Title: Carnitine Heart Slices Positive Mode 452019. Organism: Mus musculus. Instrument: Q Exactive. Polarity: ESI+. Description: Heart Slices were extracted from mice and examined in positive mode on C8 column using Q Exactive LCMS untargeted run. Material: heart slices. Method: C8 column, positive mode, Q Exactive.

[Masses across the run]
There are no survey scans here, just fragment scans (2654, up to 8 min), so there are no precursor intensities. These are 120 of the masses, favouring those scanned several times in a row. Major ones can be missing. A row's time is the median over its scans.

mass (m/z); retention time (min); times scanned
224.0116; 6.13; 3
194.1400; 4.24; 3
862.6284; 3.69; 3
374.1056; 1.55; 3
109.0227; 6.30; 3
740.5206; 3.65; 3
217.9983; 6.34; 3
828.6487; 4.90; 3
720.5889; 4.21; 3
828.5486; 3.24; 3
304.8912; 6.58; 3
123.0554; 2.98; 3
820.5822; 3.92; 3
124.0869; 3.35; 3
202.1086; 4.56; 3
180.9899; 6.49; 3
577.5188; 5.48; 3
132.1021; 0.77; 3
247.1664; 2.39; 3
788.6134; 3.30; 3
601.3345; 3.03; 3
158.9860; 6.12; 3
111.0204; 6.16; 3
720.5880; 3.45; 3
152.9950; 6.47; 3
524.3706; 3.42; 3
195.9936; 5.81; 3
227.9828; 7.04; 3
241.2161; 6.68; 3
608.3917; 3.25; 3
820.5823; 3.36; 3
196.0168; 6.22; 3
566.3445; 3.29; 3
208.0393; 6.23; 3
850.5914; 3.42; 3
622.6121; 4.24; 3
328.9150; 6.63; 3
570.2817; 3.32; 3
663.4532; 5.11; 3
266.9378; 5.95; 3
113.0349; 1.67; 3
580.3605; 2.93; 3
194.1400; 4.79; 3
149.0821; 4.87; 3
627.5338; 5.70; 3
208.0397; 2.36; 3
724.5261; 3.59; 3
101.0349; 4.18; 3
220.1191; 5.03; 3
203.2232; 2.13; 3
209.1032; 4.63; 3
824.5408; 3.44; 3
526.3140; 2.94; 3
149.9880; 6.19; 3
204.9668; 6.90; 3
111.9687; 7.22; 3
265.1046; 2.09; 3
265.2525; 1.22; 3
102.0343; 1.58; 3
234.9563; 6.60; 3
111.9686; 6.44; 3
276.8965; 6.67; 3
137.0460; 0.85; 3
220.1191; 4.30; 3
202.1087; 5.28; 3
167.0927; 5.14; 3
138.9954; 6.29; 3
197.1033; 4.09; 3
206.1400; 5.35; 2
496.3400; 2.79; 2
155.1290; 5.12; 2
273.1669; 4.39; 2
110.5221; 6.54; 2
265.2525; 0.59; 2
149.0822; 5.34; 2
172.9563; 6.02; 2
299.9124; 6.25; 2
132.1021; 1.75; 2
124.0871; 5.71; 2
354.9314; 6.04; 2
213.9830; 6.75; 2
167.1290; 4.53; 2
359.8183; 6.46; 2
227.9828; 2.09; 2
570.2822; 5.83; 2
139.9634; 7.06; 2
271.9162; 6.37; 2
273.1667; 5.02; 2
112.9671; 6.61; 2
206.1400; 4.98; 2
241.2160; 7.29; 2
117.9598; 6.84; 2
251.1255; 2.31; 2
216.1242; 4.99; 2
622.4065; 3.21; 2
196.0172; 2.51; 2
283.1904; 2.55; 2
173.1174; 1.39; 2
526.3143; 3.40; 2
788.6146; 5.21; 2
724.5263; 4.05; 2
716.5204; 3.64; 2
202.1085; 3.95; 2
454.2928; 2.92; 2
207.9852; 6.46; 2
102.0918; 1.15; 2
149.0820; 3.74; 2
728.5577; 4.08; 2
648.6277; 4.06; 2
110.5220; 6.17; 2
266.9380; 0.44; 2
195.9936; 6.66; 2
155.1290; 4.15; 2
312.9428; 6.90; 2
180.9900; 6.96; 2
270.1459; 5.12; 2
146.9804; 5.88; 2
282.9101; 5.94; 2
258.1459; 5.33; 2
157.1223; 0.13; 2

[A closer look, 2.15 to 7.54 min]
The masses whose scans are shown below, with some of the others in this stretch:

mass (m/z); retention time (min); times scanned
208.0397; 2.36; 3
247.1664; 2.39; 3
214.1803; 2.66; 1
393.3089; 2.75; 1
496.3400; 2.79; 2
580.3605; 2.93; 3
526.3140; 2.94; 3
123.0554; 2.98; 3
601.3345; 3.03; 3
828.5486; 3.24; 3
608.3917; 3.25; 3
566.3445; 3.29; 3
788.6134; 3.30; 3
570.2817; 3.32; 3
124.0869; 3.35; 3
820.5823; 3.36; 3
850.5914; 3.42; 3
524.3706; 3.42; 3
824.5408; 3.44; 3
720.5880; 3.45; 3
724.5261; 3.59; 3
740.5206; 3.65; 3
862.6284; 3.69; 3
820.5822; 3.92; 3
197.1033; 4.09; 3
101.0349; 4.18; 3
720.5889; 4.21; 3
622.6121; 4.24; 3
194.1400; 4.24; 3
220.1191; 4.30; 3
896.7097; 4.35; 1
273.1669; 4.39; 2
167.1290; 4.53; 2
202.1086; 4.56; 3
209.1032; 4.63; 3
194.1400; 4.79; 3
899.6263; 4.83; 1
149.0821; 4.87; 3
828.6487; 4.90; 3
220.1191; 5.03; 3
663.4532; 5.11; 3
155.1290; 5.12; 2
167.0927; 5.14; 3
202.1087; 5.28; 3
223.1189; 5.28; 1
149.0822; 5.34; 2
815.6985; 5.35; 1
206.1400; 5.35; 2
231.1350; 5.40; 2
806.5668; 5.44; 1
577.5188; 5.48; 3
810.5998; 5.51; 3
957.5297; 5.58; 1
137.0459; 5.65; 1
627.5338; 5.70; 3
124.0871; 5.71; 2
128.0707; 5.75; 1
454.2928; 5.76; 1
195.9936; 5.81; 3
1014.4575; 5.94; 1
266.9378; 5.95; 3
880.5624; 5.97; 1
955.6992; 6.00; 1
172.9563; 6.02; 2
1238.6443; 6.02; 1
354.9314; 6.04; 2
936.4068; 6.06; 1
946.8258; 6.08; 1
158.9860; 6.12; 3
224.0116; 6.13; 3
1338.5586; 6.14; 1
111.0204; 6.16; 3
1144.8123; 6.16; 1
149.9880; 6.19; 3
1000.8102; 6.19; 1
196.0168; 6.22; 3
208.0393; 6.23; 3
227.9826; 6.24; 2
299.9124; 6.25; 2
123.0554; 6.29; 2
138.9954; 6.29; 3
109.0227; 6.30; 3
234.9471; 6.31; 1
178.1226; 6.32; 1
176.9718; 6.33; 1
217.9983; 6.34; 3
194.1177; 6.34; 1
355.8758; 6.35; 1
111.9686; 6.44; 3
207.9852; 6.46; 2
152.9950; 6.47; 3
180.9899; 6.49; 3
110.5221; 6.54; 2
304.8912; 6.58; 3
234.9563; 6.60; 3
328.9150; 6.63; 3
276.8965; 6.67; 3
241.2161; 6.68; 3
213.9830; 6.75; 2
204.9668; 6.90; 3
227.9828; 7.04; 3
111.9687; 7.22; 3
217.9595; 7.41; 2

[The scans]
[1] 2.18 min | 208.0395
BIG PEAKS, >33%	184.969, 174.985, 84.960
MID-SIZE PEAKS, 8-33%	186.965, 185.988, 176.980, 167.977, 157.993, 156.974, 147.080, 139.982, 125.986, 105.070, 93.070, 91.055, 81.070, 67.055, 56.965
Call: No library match. No confident formula. Small ions: 67.055 C5H7+.

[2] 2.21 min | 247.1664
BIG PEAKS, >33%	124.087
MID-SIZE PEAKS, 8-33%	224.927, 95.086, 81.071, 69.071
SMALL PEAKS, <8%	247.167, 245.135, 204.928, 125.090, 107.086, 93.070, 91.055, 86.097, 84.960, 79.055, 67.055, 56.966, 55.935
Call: Ion formula probably C12H19N6+. A better scan would help confirm this.
Fragment ions:
- 67.055 C5H7+ (C7H12N6 lost)
- 69.071 C5H9+ (C7H10N6 lost)
- 79.055 C6H7+ (C6H12N6 lost)
- 81.071 C6H9+ (C6H10N6 lost)
- 86.097 C5H12N+ (C7H7N5 lost)
- 91.055 C7H7+ (C5H12N6 lost)
- 93.070 C7H9+ (C5H10N6 lost)
- 95.086 C7H11+ (C5H8N6 lost)
- 107.086 C8H11+ (C4H8N6 lost)
- 124.087 C6H10N3+ (C6H9N3 lost)
- 247.167 C12H19N6+ precursor

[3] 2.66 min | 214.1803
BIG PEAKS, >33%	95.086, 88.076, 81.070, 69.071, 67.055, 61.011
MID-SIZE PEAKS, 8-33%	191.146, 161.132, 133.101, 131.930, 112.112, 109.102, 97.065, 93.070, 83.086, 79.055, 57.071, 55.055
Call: Ion formula probably C12H24NO2+.
Fragment ions:
- 55.055 C4H7+ (C8H17NO2 lost)
- 57.071 C4H9+ (C8H15NO2 lost)
- 67.055 C5H7+ (C7H17NO2 lost)
- 69.071 C5H9+ (C7H15NO2 lost)
- 79.055 C6H7+
- 81.070 C6H9+ (C6H15NO2 lost)
- 83.086 C6H11+ (C6H13NO2 lost)
- 88.076 C4H10NO+ (C8H14O lost)
- 93.070 C7H9+
- 95.086 C7H11+ (C5H13NO2 lost)
- 97.065 C6H9O+ (C6H15NO lost)
- 109.102 C8H13+ (C4H11NO2 lost)
- 112.112 C7H14N+ (C5H10O2 lost)
- 133.101 C10H13+
- 161.132 C12H17+ (2 H2O + NH3 lost)

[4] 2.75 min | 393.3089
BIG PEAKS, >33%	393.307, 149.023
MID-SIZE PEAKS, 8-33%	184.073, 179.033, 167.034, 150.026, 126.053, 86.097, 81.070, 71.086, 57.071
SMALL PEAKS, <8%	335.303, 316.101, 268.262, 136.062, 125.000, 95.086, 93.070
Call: Ion formula C21H42N2NaO3+; adduct and structure open. This ion alone may not settle the call.

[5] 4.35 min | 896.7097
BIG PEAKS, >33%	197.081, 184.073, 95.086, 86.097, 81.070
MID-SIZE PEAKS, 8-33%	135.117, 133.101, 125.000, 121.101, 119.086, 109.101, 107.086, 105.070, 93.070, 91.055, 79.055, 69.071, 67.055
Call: phosphatidylcholine; PC 44:3; C52H98NO8P; [M+H]+. Only the total of carbons and double bonds is known.
Fragment ions:
- 67.055 C5H7+
- 69.071 C5H9+
- 79.055 C6H7+
- 81.070 C6H9+
- 86.097 C5H12N+
- 91.055 C7H7+
- 93.070 C7H9+
- 95.086 C7H11+
- 105.070 C8H9+
- 107.086 C8H11+
- 109.101 C8H13+
- 119.086 C9H11+
- 121.101 C9H13+
- 125.000 C2H6O4P+
- 133.101 C10H13+
- 135.117 C10H15+
- 184.073 C5H15NO4P+
- 197.081 C10H13O4+

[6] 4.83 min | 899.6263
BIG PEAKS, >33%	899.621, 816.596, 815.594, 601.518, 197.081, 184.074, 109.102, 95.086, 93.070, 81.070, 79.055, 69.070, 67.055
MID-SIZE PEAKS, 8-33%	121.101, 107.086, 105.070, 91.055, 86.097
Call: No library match. No confident formula. Small ions: 121.101 C9H13+, 109.102 C8H13+, 107.086 C8H11+, 105.070 C8H9+, 95.086 C7H11+, 93.070 C7H9+, 91.055 C7H7+, 86.097 C5H12N+, 81.070 C6H9+, 79.055 C6H7+, 69.070 C5H9+, 67.055 C5H7+. Often a marker: 91.055 (benzyl or tropylium); isomers are possible.

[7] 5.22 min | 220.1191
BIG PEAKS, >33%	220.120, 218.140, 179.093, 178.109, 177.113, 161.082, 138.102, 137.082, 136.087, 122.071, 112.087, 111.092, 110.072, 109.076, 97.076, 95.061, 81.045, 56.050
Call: Ion formula probably C10H14N5O+.
Fragment ions:
- 56.050 C3H6N+ (C7H8N4O lost)
- 81.045 C4H5N2+ (C6H9N3O lost)
- 95.061 C5H7N2+ (C5H7N3O lost)
- 97.076 C5H9N2+ (C5H5N3O lost)
- 109.076 C6H9N2+ (C4H5N3O lost)
- 110.072 C5H8N3+ (C5H6N2O lost)
- 111.092 C6H11N2+ (C4H3N3O lost)
- 112.087 C5H10N3+ (C5H4N2O lost)
- 122.071 C6H8N3+ (C4H6N2O lost)
- 136.087 C7H10N3+ (C3H4N2O lost)
- 137.082 C6H9N4+ (C4H5NO lost)
- 138.102 C7H12N3+ (C3H2N2O lost)
- 161.082 C8H9N4+ (C2H5NO lost)
- 178.109 C8H12N5+ (C2H2O lost)
- 179.093 C8H11N4O+ (C2H3N lost)
- 220.120 C10H14N5O+ precursor

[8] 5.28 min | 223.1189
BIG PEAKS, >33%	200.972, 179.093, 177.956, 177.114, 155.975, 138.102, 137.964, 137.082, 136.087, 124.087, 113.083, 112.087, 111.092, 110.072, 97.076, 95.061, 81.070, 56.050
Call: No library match. No confident formula. Mass differences fit CH2O2 to 177.114. Small ions: 138.102 C7H12N3+, 136.087 C7H10N3+, 124.087 C6H10N3+, 112.087 C5H10N3+, 111.092 C6H11N2+, 110.072 C5H8N3+, 97.076 C5H9N2+, 95.061 C5H7N2+, 56.050 C3H6N+. Often a marker: 110.072 (histidine immonium); isomers are possible.

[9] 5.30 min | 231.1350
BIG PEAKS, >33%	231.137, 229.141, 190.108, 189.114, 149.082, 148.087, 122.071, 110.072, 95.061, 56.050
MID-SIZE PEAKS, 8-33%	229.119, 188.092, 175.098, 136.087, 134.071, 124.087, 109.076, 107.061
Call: Ion formula C11H15N6+; adduct and structure open. This ion alone may not settle the call.
Fragment ions:
- 56.050 C3H6N+ (C8H9N5 lost)
- 95.061 C5H7N2+ (C6H8N4 lost)
- 107.061 C6H7N2+ (C5H8N4 lost)
- 109.076 C6H9N2+ (C5H6N4 lost)
- 110.072 C5H8N3+ (C6H7N3 lost)
- 122.071 C6H8N3+ (C5H7N3 lost)
- 124.087 C6H10N3+ (C5H5N3 lost)
- 134.071 C7H8N3+ (C4H7N3 lost)
- 136.087 C7H10N3+ (C4H5N3 lost)
- 148.087 C8H10N3+ (C3H5N3 lost)
- 149.082 C7H9N4+ (C4H6N2 lost)
- 175.098 C9H11N4+ (C2H4N2 lost)
- 189.114 C10H13N4+ (CH2N2 lost)
- 231.137 C11H15N6+ precursor

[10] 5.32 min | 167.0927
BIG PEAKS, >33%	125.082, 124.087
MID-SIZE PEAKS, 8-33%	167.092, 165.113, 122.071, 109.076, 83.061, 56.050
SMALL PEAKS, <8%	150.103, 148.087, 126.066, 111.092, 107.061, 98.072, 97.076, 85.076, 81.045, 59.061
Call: C7H11N4O+; most likely C7H10N4O as [M+H]+. No structure assigned. Class: Organonitrogen compounds.
Possible structures for C7H10N4O [M+H]+ (probability):
- CC(=O)Nc1nc(C)nc(C)n1 (in silico) 0.06
- CC(=O)Nc1nnc(C)c(C)n1 (in silico) 0.05
- N-[6-(methylamino)pyrimidin-4-yl]acetamide, CNc1cc(NC(C)=O)ncn1 0.04
- not listed 0.85
Fragment ions:
- 56.050 C3H6N+ (C4H5N3O lost)
- 59.061 C2H7N2+ (C5H4N2O lost)
- 81.045 C4H5N2+ (C3H6N2O lost)
- 83.061 C4H7N2+ (C3H4N2O lost)
- 85.076 C4H9N2+ (C3H2N2O lost)
- 97.076 C5H9N2+ (C2H2N2O lost)
- 98.072 C4H8N3+ (C3H3NO lost)
- 107.061 C6H7N2+ (CH4N2O lost)
- 109.076 C6H9N2+ (CH2N2O lost)
- 111.092 C6H11N2+ (CN2O lost)
- 122.071 C6H8N3+ (CH3NO lost)
- 124.087 C6H10N3+ (HNCO lost)
- 125.082 C5H9N4+ (C2H2O lost)
- 126.066 C5H8N3O+ (C2H3N lost)
- 167.092 C7H11N4O+ precursor

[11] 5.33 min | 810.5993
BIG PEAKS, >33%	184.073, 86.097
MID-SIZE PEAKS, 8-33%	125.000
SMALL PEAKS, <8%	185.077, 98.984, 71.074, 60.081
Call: C46H85NO8P+; most likely C46H84NO8P as [M+H]+. No structure assigned. Class: Glycerophospholipids.
Fragment ions:
- 60.081 C3H10N+
- 86.097 C5H12N+
- 125.000 C2H6O4P+
- 184.073 C5H15NO4P+

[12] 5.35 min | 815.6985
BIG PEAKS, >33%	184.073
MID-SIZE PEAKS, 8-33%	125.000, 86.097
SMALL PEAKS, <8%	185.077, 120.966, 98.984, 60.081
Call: Level 3: SM 42:1;O2 | C47H95N2O6P | [M+H]+.
Fragment ions:
- 60.081 C3H10N+
- 86.097 C5H12N+
- 125.000 C2H6O4P+
- 184.073 C5H15NO4P+

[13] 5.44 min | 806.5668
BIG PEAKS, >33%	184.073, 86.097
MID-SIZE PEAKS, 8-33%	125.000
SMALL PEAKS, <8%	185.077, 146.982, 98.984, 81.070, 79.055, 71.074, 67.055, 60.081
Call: Likely the lipid PC 38:6 (C46H80NO8P, [M+H]+).
Fragment ions:
- 60.081 C3H10N+
- 67.055 C5H7+
- 81.070 C6H9+
- 86.097 C5H12N+
- 125.000 C2H6O4P+
- 184.073 C5H15NO4P+

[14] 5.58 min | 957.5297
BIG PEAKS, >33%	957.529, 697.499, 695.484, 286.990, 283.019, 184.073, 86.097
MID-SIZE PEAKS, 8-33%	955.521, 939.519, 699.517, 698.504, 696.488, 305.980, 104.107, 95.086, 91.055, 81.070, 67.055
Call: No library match. No confident formula. Small ions: 104.107 C5H14NO+, 95.086 C7H11+, 91.055 C7H7+, 86.097 C5H12N+, 81.070 C6H9+, 67.055 C5H7+. Often a marker: 104.107 (choline), 91.055 (benzyl or tropylium); isomers are possible.

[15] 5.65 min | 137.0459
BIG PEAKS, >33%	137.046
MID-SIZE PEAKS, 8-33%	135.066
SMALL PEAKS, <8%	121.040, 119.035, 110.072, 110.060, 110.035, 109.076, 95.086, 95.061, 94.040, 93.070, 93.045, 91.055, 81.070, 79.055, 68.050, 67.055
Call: C5H5N4O+; most likely C5H4N4O as [M+H]+. No structure assigned.

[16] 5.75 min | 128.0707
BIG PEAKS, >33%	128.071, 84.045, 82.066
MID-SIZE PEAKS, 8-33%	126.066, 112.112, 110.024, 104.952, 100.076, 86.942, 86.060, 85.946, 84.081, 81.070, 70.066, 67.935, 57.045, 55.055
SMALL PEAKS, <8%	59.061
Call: Ion formula C6H10NO2+; adduct and structure open.
Fragment ions:
- 55.055 C4H7+ (C2H3NO2 lost)
- 70.066 C4H8N+ (C2H2O2 lost)
- 82.066 C5H8N+ (CH2O2 lost)
- 84.045 C4H6NO+ (C2H4O lost)
- 84.081 C5H10N+ (CO2 lost)
- 86.060 C4H8NO+ (C2H2O lost)
- 100.076 C5H10NO+ (CO lost)
- 128.071 C6H10NO2+ precursor

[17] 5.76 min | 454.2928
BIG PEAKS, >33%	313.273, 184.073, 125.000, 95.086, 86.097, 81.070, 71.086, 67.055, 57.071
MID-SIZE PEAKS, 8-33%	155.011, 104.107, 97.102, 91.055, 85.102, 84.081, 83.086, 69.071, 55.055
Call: Ion formula C21H45NO7P+; adduct and structure open. Class: Glycerophospholipids.
Fragment ions:
- 55.055 C4H7+
- 57.071 C4H9+
- 67.055 C5H7+
- 69.071 C5H9+
- 71.086 C5H11+
- 81.070 C6H9+
- 83.086 C6H11+
- 84.081 C5H10N+
- 85.102 C6H13+
- 86.097 C5H12N+
- 91.055 C7H7+
- 95.086 C7H11+
- 97.102 C7H13+
- 104.107 C5H14NO+
- 125.000 C2H6O4P+
- 155.011 C3H8O5P+
- 184.073 C5H15NO4P+
- 313.273 C19H37O3+ (C2H8NO4P lost)

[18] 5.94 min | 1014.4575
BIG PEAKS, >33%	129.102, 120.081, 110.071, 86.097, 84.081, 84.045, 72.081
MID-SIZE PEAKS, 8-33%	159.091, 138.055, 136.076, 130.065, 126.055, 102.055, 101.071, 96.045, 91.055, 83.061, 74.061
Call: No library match. No confident formula. Small ions: 130.065 C9H8N+, 120.081 C8H10N+, 110.071 C5H8N3+, 102.055 C4H8NO2+, 101.071 C4H9N2O+, 96.045 C5H6NO+, 91.055 C7H7+, 86.097 C5H12N+, 84.081 C5H10N+, 84.045 C4H6NO+, 83.061 C4H7N2+, 74.061 C3H8NO+, 72.081 C4H10N+. Often a marker: 120.081 (phenylalanine immonium), 110.071 (histidine immonium), 84.081 (lysine or pipecolate immonium); isomers are possible.

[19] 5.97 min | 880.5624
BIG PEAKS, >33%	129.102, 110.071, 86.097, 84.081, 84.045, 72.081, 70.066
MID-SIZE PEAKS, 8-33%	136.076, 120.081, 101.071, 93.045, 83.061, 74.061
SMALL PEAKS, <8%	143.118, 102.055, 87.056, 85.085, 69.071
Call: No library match. No confident formula. Small ions: 120.081 C8H10N+, 110.071 C5H8N3+, 102.055 C4H8NO2+, 101.071 C4H9N2O+, 93.045 C5H5N2+, 87.056 C3H7N2O+, 86.097 C5H12N+, 84.081 C5H10N+, 84.045 C4H6NO+, 83.061 C4H7N2+, 74.061 C3H8NO+, 72.081 C4H10N+, 70.066 C4H8N+, 69.071 C5H9+. Often a marker: 120.081 (phenylalanine immonium), 110.071 (histidine immonium), 84.081 (lysine or pipecolate immonium); isomers are possible.

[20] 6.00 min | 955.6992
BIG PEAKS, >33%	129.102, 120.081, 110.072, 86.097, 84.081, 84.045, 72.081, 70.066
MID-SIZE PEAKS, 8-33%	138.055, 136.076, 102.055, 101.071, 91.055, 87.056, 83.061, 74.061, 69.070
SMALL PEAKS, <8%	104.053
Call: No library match. No confident formula. Small ions: 138.055 C7H8NO2+, 120.081 C8H10N+, 110.072 C5H8N3+, 102.055 C4H8NO2+, 101.071 C4H9N2O+, 91.055 C7H7+, 87.056 C3H7N2O+, 86.097 C5H12N+, 84.081 C5H10N+, 84.045 C4H6NO+, 83.061 C4H7N2+, 74.061 C3H8NO+, 72.081 C4H10N+, 70.066 C4H8N+, 69.070 C5H9+. Often a marker: 120.081 (phenylalanine immonium), 110.072 (histidine immonium), 84.081 (lysine or pipecolate immonium); isomers are possible.

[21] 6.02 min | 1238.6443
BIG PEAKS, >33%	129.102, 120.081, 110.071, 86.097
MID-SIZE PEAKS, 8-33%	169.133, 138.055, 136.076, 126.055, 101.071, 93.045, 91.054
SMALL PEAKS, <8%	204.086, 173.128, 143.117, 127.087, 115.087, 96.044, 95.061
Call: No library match. No confident formula. Small ions: 126.055 C6H8NO2+, 120.081 C8H10N+, 115.087 C5H11N2O+, 110.071 C5H8N3+, 101.071 C4H9N2O+, 95.061 C5H7N2+, 93.045 C5H5N2+, 91.054 C7H7+, 86.097 C5H12N+. Often a marker: 120.081 (phenylalanine immonium), 110.071 (histidine immonium), 86.097 (leucine or isoleucine immonium); isomers are possible.

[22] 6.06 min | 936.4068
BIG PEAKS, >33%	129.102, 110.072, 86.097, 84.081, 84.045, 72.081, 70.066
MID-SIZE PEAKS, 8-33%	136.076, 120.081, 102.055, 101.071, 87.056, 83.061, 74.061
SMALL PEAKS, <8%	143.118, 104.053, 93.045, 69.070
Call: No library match. No confident formula. Small ions: 120.081 C8H10N+, 110.072 C5H8N3+, 102.055 C4H8NO2+, 101.071 C4H9N2O+, 93.045 C5H5N2+, 87.056 C3H7N2O+, 86.097 C5H12N+, 84.081 C5H10N+, 84.045 C4H6NO+, 83.061 C4H7N2+, 74.061 C3H8NO+, 72.081 C4H10N+, 70.066 C4H8N+, 69.070 C5H9+. Often a marker: 120.081 (phenylalanine immonium), 110.072 (histidine immonium), 86.097 (leucine or isoleucine immonium); isomers are possible.

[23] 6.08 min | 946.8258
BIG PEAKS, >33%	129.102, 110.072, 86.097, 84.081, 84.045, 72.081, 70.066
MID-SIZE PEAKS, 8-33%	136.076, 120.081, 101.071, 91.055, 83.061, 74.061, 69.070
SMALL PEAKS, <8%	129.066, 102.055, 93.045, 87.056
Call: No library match. No confident formula. Small ions: 129.066 C5H9N2O2+, 120.081 C8H10N+, 110.072 C5H8N3+, 102.055 C4H8NO2+, 101.071 C4H9N2O+, 93.045 C5H5N2+, 91.055 C7H7+, 87.056 C3H7N2O+, 86.097 C5H12N+, 84.081 C5H10N+, 84.045 C4H6NO+, 83.061 C4H7N2+, 74.061 C3H8NO+, 72.081 C4H10N+, 70.066 C4H8N+, 69.070 C5H9+. Often a marker: 120.081 (phenylalanine immonium), 110.072 (histidine immonium), 86.097 (leucine or isoleucine immonium); isomers are possible.

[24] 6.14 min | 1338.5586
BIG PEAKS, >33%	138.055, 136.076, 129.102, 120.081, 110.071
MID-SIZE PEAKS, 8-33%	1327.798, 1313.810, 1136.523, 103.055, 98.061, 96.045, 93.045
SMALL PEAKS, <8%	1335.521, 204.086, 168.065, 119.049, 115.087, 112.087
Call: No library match. No confident formula. Small ions: 138.055 C7H8NO2+, 129.102 C6H13N2O+, 120.081 C8H10N+, 115.087 C5H11N2O+, 112.087 C5H10N3+, 110.071 C5H8N3+, 103.055 C8H7+, 98.061 C5H8NO+, 96.045 C5H6NO+, 93.045 C5H5N2+. Often a marker: 120.081 (phenylalanine immonium), 110.071 (histidine immonium); isomers are possible.

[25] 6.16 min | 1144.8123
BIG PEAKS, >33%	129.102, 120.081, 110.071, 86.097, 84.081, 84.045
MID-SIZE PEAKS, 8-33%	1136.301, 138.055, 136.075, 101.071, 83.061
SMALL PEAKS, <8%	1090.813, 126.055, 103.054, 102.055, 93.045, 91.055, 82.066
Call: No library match. No confident formula. Small ions: 120.081 C8H10N+, 110.071 C5H8N3+, 103.054 C8H7+, 102.055 C4H8NO2+, 101.071 C4H9N2O+, 93.045 C5H5N2+, 86.097 C5H12N+, 84.081 C5H10N+, 84.045 C4H6NO+, 83.061 C4H7N2+. Often a marker: 120.081 (phenylalanine immonium), 110.071 (histidine immonium), 86.097 (leucine or isoleucine immonium); isomers are possible.

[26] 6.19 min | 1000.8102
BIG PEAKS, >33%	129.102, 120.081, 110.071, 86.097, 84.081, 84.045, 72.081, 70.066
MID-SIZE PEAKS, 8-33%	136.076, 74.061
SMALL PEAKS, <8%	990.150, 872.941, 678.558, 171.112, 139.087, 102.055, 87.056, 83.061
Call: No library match. No confident formula. Small ions: 120.081 C8H10N+, 110.071 C5H8N3+, 102.055 C4H8NO2+, 86.097 C5H12N+, 84.081 C5H10N+, 84.045 C4H6NO+, 83.061 C4H7N2+, 74.061 C3H8NO+, 72.081 C4H10N+, 70.066 C4H8N+. Often a marker: 120.081 (phenylalanine immonium), 110.071 (histidine immonium), 86.097 (leucine or isoleucine immonium); isomers are possible.

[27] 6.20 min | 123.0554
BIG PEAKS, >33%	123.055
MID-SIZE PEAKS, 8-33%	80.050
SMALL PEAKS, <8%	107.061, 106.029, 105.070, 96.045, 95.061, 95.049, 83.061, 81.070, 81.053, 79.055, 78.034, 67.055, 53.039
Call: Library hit: Nicotinamide; C6H6N2O; [M+H]+; NC(=O)c1cccnc1. Alternative with the same formula: Isonicotinamide (NC(=O)c1ccncc1). Class: Organoheterocyclic compounds / Pyridines and derivatives.
Fragment ions:
- 53.039 C4H5+ (C2H2N2O lost)
- 78.034 C5H4N+ (CH3NO lost)
- 80.050 C5H6N+ (HNCO lost)
- 96.045 C5H6NO+ (HCN lost)
- 106.029 C6H4NO+ (NH3 lost)
- 123.055 C6H7N2O+ precursor

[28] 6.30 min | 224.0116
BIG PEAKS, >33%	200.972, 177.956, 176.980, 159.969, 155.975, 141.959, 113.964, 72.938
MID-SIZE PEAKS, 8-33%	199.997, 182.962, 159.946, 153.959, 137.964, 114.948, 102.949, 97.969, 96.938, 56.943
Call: Likely inorganic or metal-containing ion.

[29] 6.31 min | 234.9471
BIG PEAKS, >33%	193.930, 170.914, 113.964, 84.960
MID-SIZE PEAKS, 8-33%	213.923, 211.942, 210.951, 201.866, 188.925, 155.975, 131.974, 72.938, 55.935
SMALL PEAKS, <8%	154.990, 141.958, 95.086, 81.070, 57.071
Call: Likely inorganic or metal-containing ion.

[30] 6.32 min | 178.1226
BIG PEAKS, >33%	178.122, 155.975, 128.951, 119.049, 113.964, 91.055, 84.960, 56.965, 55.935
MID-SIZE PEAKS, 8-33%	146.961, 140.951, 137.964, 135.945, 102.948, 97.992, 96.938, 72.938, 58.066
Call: Ion formula probably C11H16NO+. A better scan would help confirm this. Some main peaks are unassigned, so the spectrum may be mixed.

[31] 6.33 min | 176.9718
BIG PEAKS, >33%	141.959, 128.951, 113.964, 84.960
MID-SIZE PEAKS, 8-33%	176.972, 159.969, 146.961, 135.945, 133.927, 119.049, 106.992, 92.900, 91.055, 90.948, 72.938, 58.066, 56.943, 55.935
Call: Likely inorganic or metal-containing ion.

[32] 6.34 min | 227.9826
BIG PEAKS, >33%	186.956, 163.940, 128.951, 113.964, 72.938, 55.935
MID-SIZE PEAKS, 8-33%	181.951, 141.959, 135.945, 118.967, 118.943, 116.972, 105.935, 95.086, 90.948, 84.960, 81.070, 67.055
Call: Likely inorganic or metal-containing ion.

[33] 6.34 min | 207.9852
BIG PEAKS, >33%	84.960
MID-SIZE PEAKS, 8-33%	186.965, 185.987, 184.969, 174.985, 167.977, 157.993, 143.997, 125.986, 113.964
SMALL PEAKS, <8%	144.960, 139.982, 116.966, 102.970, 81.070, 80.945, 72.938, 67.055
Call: Likely inorganic or metal-containing ion.

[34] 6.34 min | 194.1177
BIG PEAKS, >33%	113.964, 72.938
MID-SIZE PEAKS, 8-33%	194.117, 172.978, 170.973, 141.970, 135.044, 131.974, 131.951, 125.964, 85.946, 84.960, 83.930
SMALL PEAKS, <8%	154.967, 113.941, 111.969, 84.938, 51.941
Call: Ion formula probably C11H16NO2+. Some main peaks are unassigned, so the spectrum may be mixed.

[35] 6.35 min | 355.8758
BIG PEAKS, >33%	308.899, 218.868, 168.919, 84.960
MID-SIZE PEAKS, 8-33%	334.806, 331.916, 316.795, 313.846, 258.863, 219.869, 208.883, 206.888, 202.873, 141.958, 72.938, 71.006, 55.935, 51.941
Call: Likely inorganic or metal-containing ion.

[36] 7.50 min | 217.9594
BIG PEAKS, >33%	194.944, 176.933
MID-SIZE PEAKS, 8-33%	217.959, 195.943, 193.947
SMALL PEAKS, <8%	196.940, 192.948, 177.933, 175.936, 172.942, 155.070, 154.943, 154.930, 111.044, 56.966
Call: Likely inorganic or metal-containing ion.

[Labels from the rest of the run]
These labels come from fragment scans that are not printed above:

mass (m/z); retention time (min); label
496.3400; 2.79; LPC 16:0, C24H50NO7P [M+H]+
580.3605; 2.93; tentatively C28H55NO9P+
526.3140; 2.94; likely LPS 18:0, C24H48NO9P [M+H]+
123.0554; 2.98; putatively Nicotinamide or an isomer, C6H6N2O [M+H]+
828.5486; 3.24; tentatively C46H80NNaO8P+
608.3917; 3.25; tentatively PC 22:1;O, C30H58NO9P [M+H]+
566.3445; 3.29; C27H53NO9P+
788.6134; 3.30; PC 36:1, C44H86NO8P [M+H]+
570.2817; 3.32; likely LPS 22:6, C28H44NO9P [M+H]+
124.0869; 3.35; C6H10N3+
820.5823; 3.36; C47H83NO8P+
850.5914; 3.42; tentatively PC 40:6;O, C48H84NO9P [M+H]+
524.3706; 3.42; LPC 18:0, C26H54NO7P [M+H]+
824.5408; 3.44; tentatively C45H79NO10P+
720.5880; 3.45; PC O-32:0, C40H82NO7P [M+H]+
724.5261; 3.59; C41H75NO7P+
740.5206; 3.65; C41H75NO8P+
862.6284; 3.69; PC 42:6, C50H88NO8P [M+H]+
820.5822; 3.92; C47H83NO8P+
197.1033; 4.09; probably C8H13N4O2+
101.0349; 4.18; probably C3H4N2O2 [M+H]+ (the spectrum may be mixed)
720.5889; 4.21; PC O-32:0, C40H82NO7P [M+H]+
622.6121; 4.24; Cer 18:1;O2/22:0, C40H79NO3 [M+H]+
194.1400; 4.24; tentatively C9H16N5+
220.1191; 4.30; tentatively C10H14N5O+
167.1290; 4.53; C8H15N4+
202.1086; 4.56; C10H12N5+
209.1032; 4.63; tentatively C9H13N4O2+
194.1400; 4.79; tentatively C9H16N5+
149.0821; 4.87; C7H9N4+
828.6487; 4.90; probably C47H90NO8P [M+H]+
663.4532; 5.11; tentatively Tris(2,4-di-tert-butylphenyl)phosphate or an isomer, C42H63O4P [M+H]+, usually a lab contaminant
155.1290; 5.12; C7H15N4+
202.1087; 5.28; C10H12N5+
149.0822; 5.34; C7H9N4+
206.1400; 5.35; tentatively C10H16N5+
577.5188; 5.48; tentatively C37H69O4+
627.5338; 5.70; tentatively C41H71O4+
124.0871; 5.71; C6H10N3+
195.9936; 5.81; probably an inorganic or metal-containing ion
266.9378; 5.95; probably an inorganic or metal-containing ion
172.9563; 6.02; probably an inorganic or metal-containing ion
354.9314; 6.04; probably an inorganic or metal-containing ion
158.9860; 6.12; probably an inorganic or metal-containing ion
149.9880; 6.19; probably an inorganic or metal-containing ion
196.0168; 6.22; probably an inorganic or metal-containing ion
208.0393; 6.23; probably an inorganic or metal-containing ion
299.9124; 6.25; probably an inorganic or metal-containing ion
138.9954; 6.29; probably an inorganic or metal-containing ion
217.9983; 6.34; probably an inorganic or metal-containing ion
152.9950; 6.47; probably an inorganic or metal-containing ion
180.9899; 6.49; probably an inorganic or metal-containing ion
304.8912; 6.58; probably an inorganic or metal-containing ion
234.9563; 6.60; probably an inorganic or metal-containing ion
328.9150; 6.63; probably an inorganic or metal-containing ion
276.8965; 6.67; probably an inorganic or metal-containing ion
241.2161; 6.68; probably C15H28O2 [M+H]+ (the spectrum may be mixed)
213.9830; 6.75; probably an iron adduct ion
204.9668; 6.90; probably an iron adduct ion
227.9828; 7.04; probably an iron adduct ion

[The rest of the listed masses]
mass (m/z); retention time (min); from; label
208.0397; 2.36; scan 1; unlabelled
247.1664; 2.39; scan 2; tentatively C12H19N6+
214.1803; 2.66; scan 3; tentatively C12H24NO2+
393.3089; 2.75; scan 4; probably C21H42N2NaO3+
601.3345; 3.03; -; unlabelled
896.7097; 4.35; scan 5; PC 44:3, C52H98NO8P [M+H]+
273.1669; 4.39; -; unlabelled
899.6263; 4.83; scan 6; unlabelled
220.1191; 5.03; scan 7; tentatively C10H14N5O+
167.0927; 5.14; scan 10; probably C7H10N4O [M+H]+
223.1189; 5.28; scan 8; unlabelled
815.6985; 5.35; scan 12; SM 42:1;O2, C47H95N2O6P [M+H]+
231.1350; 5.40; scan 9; probably C11H15N6+
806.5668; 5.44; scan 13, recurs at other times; likely PC 38:6, C46H80NO8P [M+H]+ (perhaps background, or a peak's tail)
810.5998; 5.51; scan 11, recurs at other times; probably C46H84NO8P [M+H]+ (perhaps background, or a peak's tail)
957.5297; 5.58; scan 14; unlabelled
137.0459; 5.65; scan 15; probably C5H4N4O [M+H]+
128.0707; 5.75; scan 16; C6H10NO2+
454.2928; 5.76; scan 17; C21H45NO7P+
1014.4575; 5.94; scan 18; unlabelled
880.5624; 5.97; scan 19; unlabelled
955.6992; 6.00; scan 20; unlabelled
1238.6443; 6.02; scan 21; unlabelled
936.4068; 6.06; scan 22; unlabelled
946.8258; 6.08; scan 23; unlabelled
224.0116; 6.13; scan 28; probably an inorganic or metal-containing ion
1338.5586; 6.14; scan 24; unlabelled
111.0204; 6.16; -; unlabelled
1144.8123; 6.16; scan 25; unlabelled
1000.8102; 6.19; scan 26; unlabelled
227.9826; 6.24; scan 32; probably an inorganic or metal-containing ion
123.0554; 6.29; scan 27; putatively Nicotinamide or an isomer, C6H6N2O [M+H]+
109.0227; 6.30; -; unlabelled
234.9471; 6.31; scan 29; probably an inorganic or metal-containing ion
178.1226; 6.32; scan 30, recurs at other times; tentatively C11H16NO+ (the spectrum may be mixed) (perhaps background, or a peak's tail)
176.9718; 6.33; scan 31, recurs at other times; probably an inorganic or metal-containing ion (perhaps background, or a peak's tail)
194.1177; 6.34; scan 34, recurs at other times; tentatively C11H16NO2+ (the spectrum may be mixed) (perhaps background, or a peak's tail)
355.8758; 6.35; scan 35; probably an inorganic or metal-containing ion
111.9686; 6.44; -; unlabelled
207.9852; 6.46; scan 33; probably an inorganic or metal-containing ion
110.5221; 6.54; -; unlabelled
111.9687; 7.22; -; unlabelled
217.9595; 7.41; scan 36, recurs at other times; probably an inorganic or metal-containing ion (perhaps background, or a peak's tail)